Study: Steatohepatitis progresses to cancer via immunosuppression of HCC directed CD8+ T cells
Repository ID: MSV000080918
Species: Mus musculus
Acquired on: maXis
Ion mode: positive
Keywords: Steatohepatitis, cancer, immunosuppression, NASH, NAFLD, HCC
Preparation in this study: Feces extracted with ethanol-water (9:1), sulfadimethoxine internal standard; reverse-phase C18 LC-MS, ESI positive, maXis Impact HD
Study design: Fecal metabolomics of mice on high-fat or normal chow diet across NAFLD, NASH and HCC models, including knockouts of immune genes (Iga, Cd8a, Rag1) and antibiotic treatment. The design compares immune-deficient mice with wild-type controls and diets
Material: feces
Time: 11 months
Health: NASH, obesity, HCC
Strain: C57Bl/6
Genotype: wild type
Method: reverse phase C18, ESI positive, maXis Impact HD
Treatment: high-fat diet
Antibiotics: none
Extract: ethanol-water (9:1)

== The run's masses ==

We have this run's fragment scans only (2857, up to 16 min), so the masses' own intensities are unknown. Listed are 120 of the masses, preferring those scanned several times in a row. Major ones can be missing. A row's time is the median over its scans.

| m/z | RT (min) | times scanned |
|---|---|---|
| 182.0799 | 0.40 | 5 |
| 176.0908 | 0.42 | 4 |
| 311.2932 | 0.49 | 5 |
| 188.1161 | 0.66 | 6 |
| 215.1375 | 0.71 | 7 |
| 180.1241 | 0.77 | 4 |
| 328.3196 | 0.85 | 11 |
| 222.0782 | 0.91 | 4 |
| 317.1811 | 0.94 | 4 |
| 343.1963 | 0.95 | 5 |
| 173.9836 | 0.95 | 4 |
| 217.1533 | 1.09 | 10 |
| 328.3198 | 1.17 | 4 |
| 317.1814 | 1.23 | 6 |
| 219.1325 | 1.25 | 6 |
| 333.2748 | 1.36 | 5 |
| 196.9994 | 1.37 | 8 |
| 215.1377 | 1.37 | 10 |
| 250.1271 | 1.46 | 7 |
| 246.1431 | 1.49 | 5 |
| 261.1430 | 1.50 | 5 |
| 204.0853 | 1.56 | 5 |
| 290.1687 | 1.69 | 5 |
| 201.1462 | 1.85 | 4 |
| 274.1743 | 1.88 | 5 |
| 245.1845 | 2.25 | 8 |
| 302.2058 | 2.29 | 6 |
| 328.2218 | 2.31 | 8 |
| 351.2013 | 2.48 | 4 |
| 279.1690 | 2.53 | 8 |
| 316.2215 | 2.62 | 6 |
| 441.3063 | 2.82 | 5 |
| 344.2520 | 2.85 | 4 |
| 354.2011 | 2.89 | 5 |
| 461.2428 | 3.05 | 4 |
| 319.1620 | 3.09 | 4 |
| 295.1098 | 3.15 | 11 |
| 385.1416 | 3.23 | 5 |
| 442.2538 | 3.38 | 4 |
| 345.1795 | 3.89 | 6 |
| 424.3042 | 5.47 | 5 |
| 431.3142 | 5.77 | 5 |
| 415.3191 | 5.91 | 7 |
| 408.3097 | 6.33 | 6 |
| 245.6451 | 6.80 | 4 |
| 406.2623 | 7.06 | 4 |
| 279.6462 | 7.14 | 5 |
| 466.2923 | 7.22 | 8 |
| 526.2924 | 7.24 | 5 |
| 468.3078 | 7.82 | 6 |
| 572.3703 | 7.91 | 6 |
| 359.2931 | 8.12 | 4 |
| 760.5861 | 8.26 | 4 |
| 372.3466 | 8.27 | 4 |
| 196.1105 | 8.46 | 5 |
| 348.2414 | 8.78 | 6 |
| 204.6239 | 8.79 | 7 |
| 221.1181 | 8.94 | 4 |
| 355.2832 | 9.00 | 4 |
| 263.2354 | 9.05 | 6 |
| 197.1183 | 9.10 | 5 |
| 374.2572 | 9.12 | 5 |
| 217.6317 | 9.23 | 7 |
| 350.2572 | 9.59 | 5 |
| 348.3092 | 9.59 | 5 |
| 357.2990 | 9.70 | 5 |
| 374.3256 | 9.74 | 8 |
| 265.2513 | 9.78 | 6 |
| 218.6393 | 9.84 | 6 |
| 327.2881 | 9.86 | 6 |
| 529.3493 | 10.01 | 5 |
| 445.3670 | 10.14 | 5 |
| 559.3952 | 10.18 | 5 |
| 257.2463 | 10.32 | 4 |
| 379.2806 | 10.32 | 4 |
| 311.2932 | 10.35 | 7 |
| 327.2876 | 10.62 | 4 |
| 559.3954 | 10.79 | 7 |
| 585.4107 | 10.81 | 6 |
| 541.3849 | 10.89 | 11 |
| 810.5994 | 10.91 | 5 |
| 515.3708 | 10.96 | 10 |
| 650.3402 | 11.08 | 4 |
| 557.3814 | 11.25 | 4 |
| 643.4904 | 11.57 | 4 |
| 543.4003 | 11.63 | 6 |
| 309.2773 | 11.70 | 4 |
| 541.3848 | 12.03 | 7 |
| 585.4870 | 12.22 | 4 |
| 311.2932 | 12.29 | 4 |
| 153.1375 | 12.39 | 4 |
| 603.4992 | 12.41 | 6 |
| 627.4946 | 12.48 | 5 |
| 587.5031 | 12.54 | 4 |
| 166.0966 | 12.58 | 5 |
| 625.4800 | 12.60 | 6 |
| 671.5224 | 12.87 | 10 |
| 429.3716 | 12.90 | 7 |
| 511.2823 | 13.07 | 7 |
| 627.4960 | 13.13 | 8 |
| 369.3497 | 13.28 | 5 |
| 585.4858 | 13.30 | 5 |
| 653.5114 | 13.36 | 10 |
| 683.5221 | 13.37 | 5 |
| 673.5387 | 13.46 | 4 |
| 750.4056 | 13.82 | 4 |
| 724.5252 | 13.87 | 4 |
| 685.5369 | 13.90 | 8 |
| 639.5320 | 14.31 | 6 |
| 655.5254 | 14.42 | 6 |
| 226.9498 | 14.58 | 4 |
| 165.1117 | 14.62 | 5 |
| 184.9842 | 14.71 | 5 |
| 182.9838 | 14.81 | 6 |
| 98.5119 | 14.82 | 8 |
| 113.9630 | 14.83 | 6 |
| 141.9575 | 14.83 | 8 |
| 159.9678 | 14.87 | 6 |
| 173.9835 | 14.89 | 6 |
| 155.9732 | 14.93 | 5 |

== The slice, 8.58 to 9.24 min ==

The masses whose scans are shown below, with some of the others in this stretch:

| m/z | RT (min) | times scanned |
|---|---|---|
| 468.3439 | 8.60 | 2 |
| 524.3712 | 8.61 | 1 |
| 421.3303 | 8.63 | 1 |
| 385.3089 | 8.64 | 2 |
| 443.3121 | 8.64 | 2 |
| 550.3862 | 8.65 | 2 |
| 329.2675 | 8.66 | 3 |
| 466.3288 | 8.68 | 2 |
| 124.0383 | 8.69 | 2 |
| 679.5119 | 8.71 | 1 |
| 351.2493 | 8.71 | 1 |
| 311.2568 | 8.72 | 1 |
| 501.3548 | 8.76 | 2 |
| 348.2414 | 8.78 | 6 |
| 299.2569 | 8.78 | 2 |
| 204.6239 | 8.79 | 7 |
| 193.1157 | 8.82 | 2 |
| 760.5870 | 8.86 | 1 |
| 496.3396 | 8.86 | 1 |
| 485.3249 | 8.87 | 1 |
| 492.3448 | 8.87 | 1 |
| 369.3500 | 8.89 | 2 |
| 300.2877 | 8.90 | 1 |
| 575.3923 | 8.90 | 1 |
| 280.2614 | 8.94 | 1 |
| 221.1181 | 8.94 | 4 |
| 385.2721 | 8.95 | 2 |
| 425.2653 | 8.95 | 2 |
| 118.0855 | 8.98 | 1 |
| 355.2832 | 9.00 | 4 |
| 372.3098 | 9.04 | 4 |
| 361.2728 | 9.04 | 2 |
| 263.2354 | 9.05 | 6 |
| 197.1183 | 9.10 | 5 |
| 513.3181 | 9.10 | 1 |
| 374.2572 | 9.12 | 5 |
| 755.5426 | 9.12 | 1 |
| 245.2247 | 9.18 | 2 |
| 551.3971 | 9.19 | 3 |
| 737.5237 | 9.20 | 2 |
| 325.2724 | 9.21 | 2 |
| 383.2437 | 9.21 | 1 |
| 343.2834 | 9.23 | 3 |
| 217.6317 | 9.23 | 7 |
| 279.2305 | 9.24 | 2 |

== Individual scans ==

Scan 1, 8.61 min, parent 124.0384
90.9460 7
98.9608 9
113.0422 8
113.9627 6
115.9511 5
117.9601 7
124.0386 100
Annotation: Ion formula C6H6NO2+; adduct and structure open. This scan alone may not settle the call.

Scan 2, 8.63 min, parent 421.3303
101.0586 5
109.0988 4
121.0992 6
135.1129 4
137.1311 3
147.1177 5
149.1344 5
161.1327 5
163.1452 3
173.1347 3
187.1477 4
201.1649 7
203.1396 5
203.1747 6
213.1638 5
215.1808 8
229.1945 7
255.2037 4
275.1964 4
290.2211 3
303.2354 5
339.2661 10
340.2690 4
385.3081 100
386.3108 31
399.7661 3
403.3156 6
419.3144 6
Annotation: Tentatively CCOC(=O)CCC(C)C1CCC2C3CCC4CC(O)CCC4(C)C3CC(O)C12C or a related isomer (C26H44O4, [M+H]+). Class: Steroids and steroid derivatives.
Peak formulas, by exact mass:
- 101.0586: C5H9O2+
- 121.0992: C9H13+
- 147.1177: C11H15+
- 161.1327: C12H17+
- 187.1477: C14H19+
- 201.1649: C15H21+
- 213.1638: C16H21+
- 215.1808: C16H23+
- 229.1945: C17H25+ loss of C9H20O4
- 275.1964: C18H27O2+ loss of C8H18O2
- 339.2661: C24H35O+
- 385.3081: C26H41O2+ loss of 2 H2O
- 403.3156: C26H43O3+ loss of H2O
Chance of each structure for C26H44O4 [M+H]+:
- CCOC(=O)CCC(C)C1CCC2C3CCC4CC(O)CCC4(C)C3CC(O)C12C 19%
- CCOC(=O)CCC(C)C1CCC2C3CC(O)C4CC(O)CCC4(C)C3CCC12C 6%
- CCOC(=O)CCC(C)C1CCC2C3C(O)CC4CC(O)CCC4(C)C3CCC12C 5%
- other 70%

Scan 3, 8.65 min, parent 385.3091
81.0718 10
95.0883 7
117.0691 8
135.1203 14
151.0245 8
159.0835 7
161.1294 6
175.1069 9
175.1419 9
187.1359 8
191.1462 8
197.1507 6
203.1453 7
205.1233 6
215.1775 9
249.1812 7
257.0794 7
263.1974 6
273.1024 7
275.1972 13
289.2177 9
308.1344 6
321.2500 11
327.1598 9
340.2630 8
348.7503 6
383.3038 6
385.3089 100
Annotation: Ion formula C26H41O2+; adduct and structure open. This scan alone may not settle the call.

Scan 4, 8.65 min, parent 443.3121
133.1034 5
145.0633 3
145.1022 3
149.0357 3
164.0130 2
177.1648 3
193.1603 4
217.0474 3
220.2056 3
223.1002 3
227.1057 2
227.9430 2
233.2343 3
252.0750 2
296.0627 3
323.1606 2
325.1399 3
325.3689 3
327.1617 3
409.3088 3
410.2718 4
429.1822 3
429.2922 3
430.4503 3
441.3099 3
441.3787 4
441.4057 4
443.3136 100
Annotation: Appears at about the same time as scan 2, and the two masses fit one molecule, C26H44O4, as [M+H]+ there and [M+Na]+ here. That would make the ion C26H44NaO4+.

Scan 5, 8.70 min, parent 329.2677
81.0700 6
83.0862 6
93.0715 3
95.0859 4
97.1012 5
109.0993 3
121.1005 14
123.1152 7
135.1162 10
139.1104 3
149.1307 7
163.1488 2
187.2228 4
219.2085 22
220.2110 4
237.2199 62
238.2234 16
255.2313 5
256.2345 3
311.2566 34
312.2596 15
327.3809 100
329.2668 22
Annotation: Ion formula C19H37O4+; adduct and structure open.
Peak formulas, by exact mass:
- 81.0700: C6H9+
- 83.0862: C6H11+
- 95.0859: C7H11+
- 97.1012: C7H13+
- 121.1005: C9H13+
- 123.1152: C9H15+
- 135.1162: C10H15+
- 149.1307: C11H17+
- 219.2085: C16H27+
- 237.2199: C16H29O+ loss of C3H8O3
- 255.2313: C16H31O2+ loss of C3H6O2
- 311.2566: C19H35O3+ loss of H2O
- 329.2668: precursor

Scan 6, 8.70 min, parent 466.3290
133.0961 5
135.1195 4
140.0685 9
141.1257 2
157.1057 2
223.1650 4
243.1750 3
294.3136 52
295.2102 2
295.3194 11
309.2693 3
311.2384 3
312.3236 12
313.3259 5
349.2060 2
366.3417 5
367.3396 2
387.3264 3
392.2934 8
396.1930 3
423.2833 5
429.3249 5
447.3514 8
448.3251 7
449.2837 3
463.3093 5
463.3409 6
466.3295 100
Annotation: A weak lead: LPE O-18:1, C23H48NO6P, [M+H]+.
Peak formulas, by exact mass:
- 140.0685: C7H10NO2+
- 141.1257: C9H17O+
- 243.1750: C17H23O+
- 294.3136: C20H40N+ loss of C3H9O6P
- 312.3236: C20H42NO+ loss of C3H7O5P
- 392.2934: C20H43NO4P+ loss of C3H6O2
- 423.2833: C21H44O6P+ loss of C2H5N
- 466.3295: precursor

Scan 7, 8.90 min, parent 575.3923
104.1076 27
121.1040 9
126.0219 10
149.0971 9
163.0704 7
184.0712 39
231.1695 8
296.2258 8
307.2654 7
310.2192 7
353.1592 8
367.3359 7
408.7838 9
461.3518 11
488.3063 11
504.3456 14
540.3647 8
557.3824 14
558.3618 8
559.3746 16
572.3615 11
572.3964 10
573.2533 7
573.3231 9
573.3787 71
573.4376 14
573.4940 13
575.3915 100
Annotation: Neutral losses: NH3 to 558.3618, H2O to 557.3824. Small ions: 104.1076 C5H14NO+. Often a marker: 104.1076 (choline); isomers are possible.

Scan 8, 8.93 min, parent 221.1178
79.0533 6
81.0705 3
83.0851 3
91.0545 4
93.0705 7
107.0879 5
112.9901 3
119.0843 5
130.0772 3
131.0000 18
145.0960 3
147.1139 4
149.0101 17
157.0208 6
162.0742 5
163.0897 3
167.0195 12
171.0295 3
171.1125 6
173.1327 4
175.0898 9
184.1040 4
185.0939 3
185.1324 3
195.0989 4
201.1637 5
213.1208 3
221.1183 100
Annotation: Small ions: 93.0705 C7H9+, 91.0545 C7H7+, 83.0851 C6H11+, 81.0705 C6H9+. Often a marker: 91.0545 (benzyl or tropylium); isomers are possible.

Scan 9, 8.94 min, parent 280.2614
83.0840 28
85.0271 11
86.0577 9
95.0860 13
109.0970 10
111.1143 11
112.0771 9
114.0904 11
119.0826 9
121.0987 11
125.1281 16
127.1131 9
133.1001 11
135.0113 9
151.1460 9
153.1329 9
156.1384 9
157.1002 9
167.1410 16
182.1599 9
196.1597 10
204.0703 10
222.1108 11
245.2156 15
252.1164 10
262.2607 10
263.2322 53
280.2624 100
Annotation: Best ion formula, uncertain: C18H34NO+.

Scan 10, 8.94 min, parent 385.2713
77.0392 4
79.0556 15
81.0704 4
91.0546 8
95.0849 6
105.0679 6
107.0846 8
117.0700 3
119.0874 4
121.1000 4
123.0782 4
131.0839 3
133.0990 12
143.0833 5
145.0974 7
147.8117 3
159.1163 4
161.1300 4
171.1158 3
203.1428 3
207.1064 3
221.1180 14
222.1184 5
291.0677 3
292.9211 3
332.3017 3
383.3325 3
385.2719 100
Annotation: Best ion formula, uncertain: C25H37O3+.
Peak formulas, by exact mass:
- 77.0392: C6H5+
- 79.0556: C6H7+
- 81.0704: C6H9+
- 91.0546: C7H7+
- 95.0849: C7H11+
- 105.0679: C8H9+
- 107.0846: C8H11+
- 117.0700: C9H9+
- 121.1000: C9H13+
- 123.0782: C8H11O+
- 131.0839: C10H11+
- 133.0990: C10H13+
- 143.0833: C11H11+
- 159.1163: C12H15+
- 161.1300: C12H17+
- 171.1158: C13H15+
- 203.1428: C14H19O+ loss of C11H18O2
- 221.1180: C13H17O3+ loss of C12H20
- 385.2719: precursor

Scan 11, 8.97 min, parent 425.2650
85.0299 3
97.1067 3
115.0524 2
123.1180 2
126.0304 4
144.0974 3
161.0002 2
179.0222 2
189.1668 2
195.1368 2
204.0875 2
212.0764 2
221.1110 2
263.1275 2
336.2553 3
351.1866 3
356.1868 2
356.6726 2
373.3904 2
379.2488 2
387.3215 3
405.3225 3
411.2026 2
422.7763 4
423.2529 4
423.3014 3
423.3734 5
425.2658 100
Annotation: Best ion formula, uncertain: C20H42O7P+. This scan alone may not settle the call.

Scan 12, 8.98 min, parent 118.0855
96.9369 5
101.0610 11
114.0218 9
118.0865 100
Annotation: Ion formula C5H12NO2+; adduct and structure open.

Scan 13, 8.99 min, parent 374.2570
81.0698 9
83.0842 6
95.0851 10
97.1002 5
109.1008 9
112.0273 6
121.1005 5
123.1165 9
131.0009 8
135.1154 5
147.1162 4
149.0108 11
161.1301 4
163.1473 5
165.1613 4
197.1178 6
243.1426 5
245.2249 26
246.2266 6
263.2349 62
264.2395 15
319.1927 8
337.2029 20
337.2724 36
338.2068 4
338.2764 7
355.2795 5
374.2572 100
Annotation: Best ion formula, uncertain: C25H32N3+.

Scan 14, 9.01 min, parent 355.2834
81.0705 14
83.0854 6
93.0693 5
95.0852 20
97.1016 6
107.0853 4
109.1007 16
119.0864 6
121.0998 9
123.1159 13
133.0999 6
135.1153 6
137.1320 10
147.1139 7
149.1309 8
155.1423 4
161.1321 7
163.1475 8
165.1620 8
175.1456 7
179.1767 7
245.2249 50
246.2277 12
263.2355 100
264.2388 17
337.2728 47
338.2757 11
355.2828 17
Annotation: MG 18:2, C21H38O4, [M+H]+ (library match). The chain is known only by its carbons and double bonds.
Peak formulas, by exact mass:
- 81.0705: C6H9+
- 83.0854: C6H11+
- 93.0693: C7H9+
- 95.0852: C7H11+
- 97.1016: C7H13+
- 107.0853: C8H11+
- 109.1007: C8H13+
- 119.0864: C9H11+
- 121.0998: C9H13+
- 123.1159: C9H15+
- 133.0999: C10H13+
- 135.1153: C10H15+
- 137.1320: C10H17+
- 149.1309: C11H17+
- 155.1423: C10H19O+
- 161.1321: C12H17+
- 163.1475: C12H19+ loss of C9H20O4
- 165.1620: C12H21+ loss of C9H18O4
- 175.1456: C13H19+
- 179.1767: C13H23+ loss of C8H16O4
- 245.2249: C18H29+
- 263.2355: C18H31O+ loss of C3H8O3
- 337.2728: C21H37O3+ loss of H2O
- 355.2828: precursor

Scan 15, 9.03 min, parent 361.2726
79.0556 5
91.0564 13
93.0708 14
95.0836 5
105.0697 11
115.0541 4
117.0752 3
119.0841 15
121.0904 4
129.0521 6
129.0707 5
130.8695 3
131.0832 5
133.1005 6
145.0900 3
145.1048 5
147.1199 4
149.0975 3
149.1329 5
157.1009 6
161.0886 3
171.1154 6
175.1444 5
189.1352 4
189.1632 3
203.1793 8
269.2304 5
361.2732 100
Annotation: C23H37O3+; most likely C23H36O3 as [M+H]+. No structure assigned.
Peak formulas, by exact mass:
- 79.0556: C6H7+
- 93.0708: C7H9+
- 95.0836: C7H11+
- 105.0697: C8H9+
- 115.0541: C9H7+
- 119.0841: C9H11+
- 129.0707: C10H9+
- 133.1005: C10H13+
- 149.1329: C11H17+
- 157.1009: C12H13+
- 171.1154: C13H15+ loss of C10H22O3
- 189.1632: C14H21+ loss of C9H16O3
- 203.1793: C15H23+ loss of C8H14O3
- 361.2732: precursor
Chance of each structure for C23H36O3 [M+H]+:
- O-Arachidonoyl Glycidol, CCCCCC=CCC=CCC=CCC=CCCCC(=O)OCC1CO1 32%
- other 68%

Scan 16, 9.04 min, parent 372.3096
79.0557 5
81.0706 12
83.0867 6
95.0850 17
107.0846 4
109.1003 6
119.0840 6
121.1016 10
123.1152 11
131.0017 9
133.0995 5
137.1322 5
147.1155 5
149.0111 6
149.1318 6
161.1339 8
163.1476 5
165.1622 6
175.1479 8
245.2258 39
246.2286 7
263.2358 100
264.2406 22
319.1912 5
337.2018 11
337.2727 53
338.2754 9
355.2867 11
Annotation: Appears at about the same time as scan 14, and the two masses fit one molecule, C21H38O4, as [M+H]+ there and [M+NH4]+ here. That would make the ion C21H42NO4+.
Peak formulas, by exact mass:
- 81.0706: C6H9+
- 83.0867: C6H11+
- 95.0850: C7H11+
- 107.0846: C8H11+
- 109.1003: C8H13+
- 119.0840: C9H11+
- 121.1016: C9H13+
- 123.1152: C9H15+
- 133.0995: C10H13+
- 137.1322: C10H17+
- 147.1155: C11H15+
- 149.1318: C11H17+
- 163.1476: C12H19+
- 165.1622: C12H21+
- 175.1479: C13H19+
- 245.2258: C18H29+
- 263.2358: C18H31O+
- 337.2727: C21H37O3+ loss of H2O + NH3

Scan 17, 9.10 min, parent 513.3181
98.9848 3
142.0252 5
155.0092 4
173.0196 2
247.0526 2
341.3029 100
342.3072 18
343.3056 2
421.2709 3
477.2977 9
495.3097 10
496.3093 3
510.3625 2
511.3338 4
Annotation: Likely the lipid LPG 18:0 (C24H49O9P, [M+H]+).
Peak formulas, by exact mass:
- 155.0092: C3H8O5P+
- 341.3029: C21H41O3+ loss of C3H9O6P
- 477.2977: C24H46O7P+ loss of 2 H2O
- 495.3097: C24H48O8P+ loss of H2O

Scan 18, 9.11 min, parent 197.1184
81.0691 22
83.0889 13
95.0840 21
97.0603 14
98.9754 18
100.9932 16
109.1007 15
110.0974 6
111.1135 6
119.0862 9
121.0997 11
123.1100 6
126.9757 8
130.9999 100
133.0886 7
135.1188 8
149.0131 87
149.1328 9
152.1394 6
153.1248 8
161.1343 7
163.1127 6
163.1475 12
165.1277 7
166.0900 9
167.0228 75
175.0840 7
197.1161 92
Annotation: Small ions: 149.1328 C11H17+.

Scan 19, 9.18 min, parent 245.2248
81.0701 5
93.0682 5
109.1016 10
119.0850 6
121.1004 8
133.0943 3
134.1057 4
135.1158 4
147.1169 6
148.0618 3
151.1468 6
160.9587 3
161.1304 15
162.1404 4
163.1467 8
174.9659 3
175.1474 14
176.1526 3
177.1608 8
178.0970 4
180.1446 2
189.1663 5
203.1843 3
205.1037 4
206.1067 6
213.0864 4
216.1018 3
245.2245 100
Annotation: Best ion formula, uncertain: C18H29+. May be an in-source fragment.
Peak formulas, by exact mass:
- 81.0701: C6H9+ loss of C12H20
- 93.0682: C7H9+ loss of C11H20
- 109.1016: C8H13+ loss of C10H16
- 119.0850: C9H11+ loss of C9H18
- 121.1004: C9H13+ loss of C9H16
- 135.1158: C10H15+ loss of C8H14
- 147.1169: C11H15+ loss of C7H14
- 151.1468: C11H19+ loss of C7H10
- 161.1304: C12H17+ loss of C6H12
- 163.1467: C12H19+ loss of C6H10
- 175.1474: C13H19+ loss of C5H10
- 245.2245: precursor

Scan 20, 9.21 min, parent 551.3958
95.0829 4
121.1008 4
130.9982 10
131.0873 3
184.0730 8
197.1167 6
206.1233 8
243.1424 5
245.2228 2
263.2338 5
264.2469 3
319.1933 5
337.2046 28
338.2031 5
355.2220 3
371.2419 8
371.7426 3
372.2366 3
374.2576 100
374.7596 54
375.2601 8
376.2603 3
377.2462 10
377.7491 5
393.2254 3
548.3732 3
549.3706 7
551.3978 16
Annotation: Best ion formula, uncertain: C31H56N2O4P+. Another ion of the same compound would help confirm this.
Peak formulas, by exact mass:
- 121.1008: C9H13+
- 371.2419: C19H36N2O3P+ loss of C12H20O
- 551.3978: precursor

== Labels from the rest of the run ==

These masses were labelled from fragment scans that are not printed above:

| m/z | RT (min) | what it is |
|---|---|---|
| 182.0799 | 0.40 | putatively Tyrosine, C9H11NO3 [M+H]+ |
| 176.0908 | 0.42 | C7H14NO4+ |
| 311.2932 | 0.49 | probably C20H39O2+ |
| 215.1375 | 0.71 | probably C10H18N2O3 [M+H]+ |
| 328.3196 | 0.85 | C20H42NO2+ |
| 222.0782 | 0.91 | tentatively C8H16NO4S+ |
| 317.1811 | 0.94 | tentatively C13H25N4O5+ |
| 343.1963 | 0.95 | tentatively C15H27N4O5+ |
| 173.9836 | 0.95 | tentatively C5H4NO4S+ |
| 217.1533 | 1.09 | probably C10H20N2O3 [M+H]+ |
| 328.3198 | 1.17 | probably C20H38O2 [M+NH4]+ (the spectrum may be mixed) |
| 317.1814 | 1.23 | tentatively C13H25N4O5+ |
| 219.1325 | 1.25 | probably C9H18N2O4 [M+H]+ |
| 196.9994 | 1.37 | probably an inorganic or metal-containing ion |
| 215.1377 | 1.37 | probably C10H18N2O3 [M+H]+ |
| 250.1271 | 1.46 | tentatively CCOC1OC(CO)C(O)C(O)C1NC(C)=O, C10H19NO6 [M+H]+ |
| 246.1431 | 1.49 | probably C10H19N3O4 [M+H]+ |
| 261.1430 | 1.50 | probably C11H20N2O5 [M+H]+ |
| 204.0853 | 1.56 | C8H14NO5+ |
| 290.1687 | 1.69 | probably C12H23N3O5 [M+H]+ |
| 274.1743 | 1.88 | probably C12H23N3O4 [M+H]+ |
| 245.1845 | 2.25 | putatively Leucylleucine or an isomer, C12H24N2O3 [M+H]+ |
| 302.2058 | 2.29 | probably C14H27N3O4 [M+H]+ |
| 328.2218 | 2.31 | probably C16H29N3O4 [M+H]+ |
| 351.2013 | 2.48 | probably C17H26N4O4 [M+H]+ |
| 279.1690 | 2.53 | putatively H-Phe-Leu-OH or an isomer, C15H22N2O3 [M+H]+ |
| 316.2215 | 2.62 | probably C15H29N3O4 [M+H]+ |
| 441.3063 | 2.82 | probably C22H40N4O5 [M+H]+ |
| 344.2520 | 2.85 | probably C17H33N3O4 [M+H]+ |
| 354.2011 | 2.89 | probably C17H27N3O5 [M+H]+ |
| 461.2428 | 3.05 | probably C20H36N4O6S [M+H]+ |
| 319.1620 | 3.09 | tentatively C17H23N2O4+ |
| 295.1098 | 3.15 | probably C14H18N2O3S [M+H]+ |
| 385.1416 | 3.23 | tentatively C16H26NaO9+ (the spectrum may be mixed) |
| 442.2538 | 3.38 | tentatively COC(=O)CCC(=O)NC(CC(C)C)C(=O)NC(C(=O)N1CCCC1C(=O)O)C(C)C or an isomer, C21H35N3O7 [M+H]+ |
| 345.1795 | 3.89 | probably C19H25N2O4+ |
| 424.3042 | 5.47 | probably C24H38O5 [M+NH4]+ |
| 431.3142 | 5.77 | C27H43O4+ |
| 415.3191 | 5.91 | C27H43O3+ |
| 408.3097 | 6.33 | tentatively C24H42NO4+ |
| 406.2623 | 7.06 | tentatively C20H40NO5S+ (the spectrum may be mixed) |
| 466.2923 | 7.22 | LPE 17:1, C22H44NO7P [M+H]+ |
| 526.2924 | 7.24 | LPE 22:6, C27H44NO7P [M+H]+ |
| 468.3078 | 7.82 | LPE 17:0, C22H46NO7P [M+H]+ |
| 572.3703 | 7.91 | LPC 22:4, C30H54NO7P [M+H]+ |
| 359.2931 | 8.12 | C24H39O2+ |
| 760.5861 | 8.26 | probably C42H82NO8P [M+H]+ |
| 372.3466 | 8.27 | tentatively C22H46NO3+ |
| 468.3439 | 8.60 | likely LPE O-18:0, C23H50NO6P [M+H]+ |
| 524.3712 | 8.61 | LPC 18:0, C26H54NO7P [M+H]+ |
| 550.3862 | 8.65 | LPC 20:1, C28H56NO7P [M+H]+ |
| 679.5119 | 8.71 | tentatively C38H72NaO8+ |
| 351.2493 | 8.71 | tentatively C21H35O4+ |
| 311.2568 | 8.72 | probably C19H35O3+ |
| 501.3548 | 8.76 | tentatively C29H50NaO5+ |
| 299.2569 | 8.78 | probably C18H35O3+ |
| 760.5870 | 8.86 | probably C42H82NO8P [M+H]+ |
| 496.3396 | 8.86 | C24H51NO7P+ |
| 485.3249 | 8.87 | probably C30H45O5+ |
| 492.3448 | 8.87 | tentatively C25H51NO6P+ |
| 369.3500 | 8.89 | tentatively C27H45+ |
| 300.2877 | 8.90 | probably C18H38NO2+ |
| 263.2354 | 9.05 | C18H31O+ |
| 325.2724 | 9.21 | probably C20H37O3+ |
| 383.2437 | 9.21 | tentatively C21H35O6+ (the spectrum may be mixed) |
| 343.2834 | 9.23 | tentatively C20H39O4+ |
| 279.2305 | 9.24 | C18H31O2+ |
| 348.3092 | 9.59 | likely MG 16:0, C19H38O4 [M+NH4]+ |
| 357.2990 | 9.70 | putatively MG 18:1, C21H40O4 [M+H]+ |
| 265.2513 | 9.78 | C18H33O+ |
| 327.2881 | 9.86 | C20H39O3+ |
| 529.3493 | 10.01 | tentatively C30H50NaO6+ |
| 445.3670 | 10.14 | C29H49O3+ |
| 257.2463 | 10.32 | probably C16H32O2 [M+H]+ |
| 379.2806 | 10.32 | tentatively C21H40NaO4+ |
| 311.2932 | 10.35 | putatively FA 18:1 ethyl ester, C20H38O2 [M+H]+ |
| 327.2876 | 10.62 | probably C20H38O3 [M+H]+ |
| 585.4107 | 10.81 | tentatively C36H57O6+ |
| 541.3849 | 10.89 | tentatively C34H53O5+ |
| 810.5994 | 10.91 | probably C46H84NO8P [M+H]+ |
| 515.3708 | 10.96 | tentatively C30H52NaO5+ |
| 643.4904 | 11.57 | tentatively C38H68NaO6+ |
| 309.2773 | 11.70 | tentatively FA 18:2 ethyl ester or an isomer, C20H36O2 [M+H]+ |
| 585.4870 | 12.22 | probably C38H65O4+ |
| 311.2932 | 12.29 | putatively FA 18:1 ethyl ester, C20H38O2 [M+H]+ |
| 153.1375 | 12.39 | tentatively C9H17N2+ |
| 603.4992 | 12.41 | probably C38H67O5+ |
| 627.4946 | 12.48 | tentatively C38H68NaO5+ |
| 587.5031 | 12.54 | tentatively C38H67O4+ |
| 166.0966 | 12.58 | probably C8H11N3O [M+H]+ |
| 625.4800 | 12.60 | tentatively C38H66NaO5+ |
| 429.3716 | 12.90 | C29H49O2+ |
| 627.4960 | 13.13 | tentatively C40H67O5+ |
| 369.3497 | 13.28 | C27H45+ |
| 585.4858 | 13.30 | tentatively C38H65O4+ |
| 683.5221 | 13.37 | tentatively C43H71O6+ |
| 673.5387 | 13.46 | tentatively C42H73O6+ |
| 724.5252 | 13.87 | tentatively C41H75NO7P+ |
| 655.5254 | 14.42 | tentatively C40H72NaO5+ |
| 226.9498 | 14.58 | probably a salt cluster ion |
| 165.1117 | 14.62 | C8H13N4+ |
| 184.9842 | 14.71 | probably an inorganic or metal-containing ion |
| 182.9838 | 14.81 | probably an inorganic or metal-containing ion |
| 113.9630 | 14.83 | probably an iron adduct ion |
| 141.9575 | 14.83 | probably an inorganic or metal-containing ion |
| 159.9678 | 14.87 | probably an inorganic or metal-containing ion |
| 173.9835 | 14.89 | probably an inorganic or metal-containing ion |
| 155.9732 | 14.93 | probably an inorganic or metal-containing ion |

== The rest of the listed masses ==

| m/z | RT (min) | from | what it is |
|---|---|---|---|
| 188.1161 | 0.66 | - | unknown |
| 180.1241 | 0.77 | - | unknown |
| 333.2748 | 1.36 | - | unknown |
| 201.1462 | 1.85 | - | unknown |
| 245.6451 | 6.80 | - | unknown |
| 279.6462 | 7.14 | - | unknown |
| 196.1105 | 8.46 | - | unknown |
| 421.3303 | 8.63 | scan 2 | tentatively CCOC(=O)CCC(C)C1CCC2C3CCC4CC(O)CCC4(C)C3CC(O)C12C or an isomer, C26H44O4 [M+H]+ |
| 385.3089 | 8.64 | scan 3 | probably C26H41O2+ |
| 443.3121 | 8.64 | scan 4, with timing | probably [M+Na]+ of the molecule that gives 421.3303 (C26H44O4) |
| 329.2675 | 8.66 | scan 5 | C19H37O4+ |
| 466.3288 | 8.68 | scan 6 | tentatively LPE O-18:1, C23H48NO6P [M+H]+ |
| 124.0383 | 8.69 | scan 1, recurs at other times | probably C6H6NO2+ (perhaps background, or a peak's tail) |
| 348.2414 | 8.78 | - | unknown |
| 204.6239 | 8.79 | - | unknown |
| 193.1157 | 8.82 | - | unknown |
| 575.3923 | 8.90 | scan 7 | unknown |
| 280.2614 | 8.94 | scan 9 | tentatively C18H34NO+ |
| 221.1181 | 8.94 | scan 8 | unknown |
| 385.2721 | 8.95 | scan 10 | tentatively C25H37O3+ |
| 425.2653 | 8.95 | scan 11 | tentatively C20H42O7P+ |
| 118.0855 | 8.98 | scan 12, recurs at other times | probably C5H12NO2+ (perhaps background, or a peak's tail) |
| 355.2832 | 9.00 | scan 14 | putatively MG 18:2, C21H38O4 [M+H]+ |
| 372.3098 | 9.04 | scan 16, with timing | probably [M+NH4]+ of the molecule that gives 355.2832 (putatively MG 18:2) |
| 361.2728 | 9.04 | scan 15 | probably C23H36O3 [M+H]+ |
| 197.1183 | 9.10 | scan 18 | unknown |
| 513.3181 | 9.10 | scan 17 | likely LPG 18:0, C24H49O9P [M+H]+ |
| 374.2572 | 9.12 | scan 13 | tentatively C25H32N3+ |
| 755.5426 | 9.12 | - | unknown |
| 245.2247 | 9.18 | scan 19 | tentatively C18H29+ |
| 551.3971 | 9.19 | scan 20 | tentatively C31H56N2O4P+ |
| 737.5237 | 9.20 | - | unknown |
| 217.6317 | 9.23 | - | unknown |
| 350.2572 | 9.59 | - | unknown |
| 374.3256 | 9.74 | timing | probably [M+NH4]+ of the molecule that gives 357.2990 (putatively MG 18:1) |
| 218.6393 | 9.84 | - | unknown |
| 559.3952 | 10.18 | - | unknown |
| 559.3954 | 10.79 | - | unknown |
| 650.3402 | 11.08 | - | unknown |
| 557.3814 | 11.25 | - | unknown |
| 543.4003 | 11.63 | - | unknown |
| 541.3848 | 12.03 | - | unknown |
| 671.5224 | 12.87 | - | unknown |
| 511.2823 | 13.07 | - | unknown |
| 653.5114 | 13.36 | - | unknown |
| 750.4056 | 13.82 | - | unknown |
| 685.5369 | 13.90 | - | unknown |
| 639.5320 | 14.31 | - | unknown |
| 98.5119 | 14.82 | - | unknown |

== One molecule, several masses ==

- At 8.63 min, 2 masses probably come from one molecule, tentatively CCOC(=O)CCC(C)C1CCC2C3CCC4CC(O)CCC4(C)C3CC(O)C12C or an isomer (C26H44O4): 421.3303 [M+H]+ and 443.3121 [M+Na]+.
- At 9.00 min, 2 masses probably come from one molecule, putatively MG 18:2 (C21H38O4): 355.2832 [M+H]+ and 372.3098 [M+NH4]+.
- At 9.70 min, 2 masses probably come from one molecule, putatively MG 18:1 (C21H40O4): 357.2990 [M+H]+ and 374.3256 [M+NH4]+.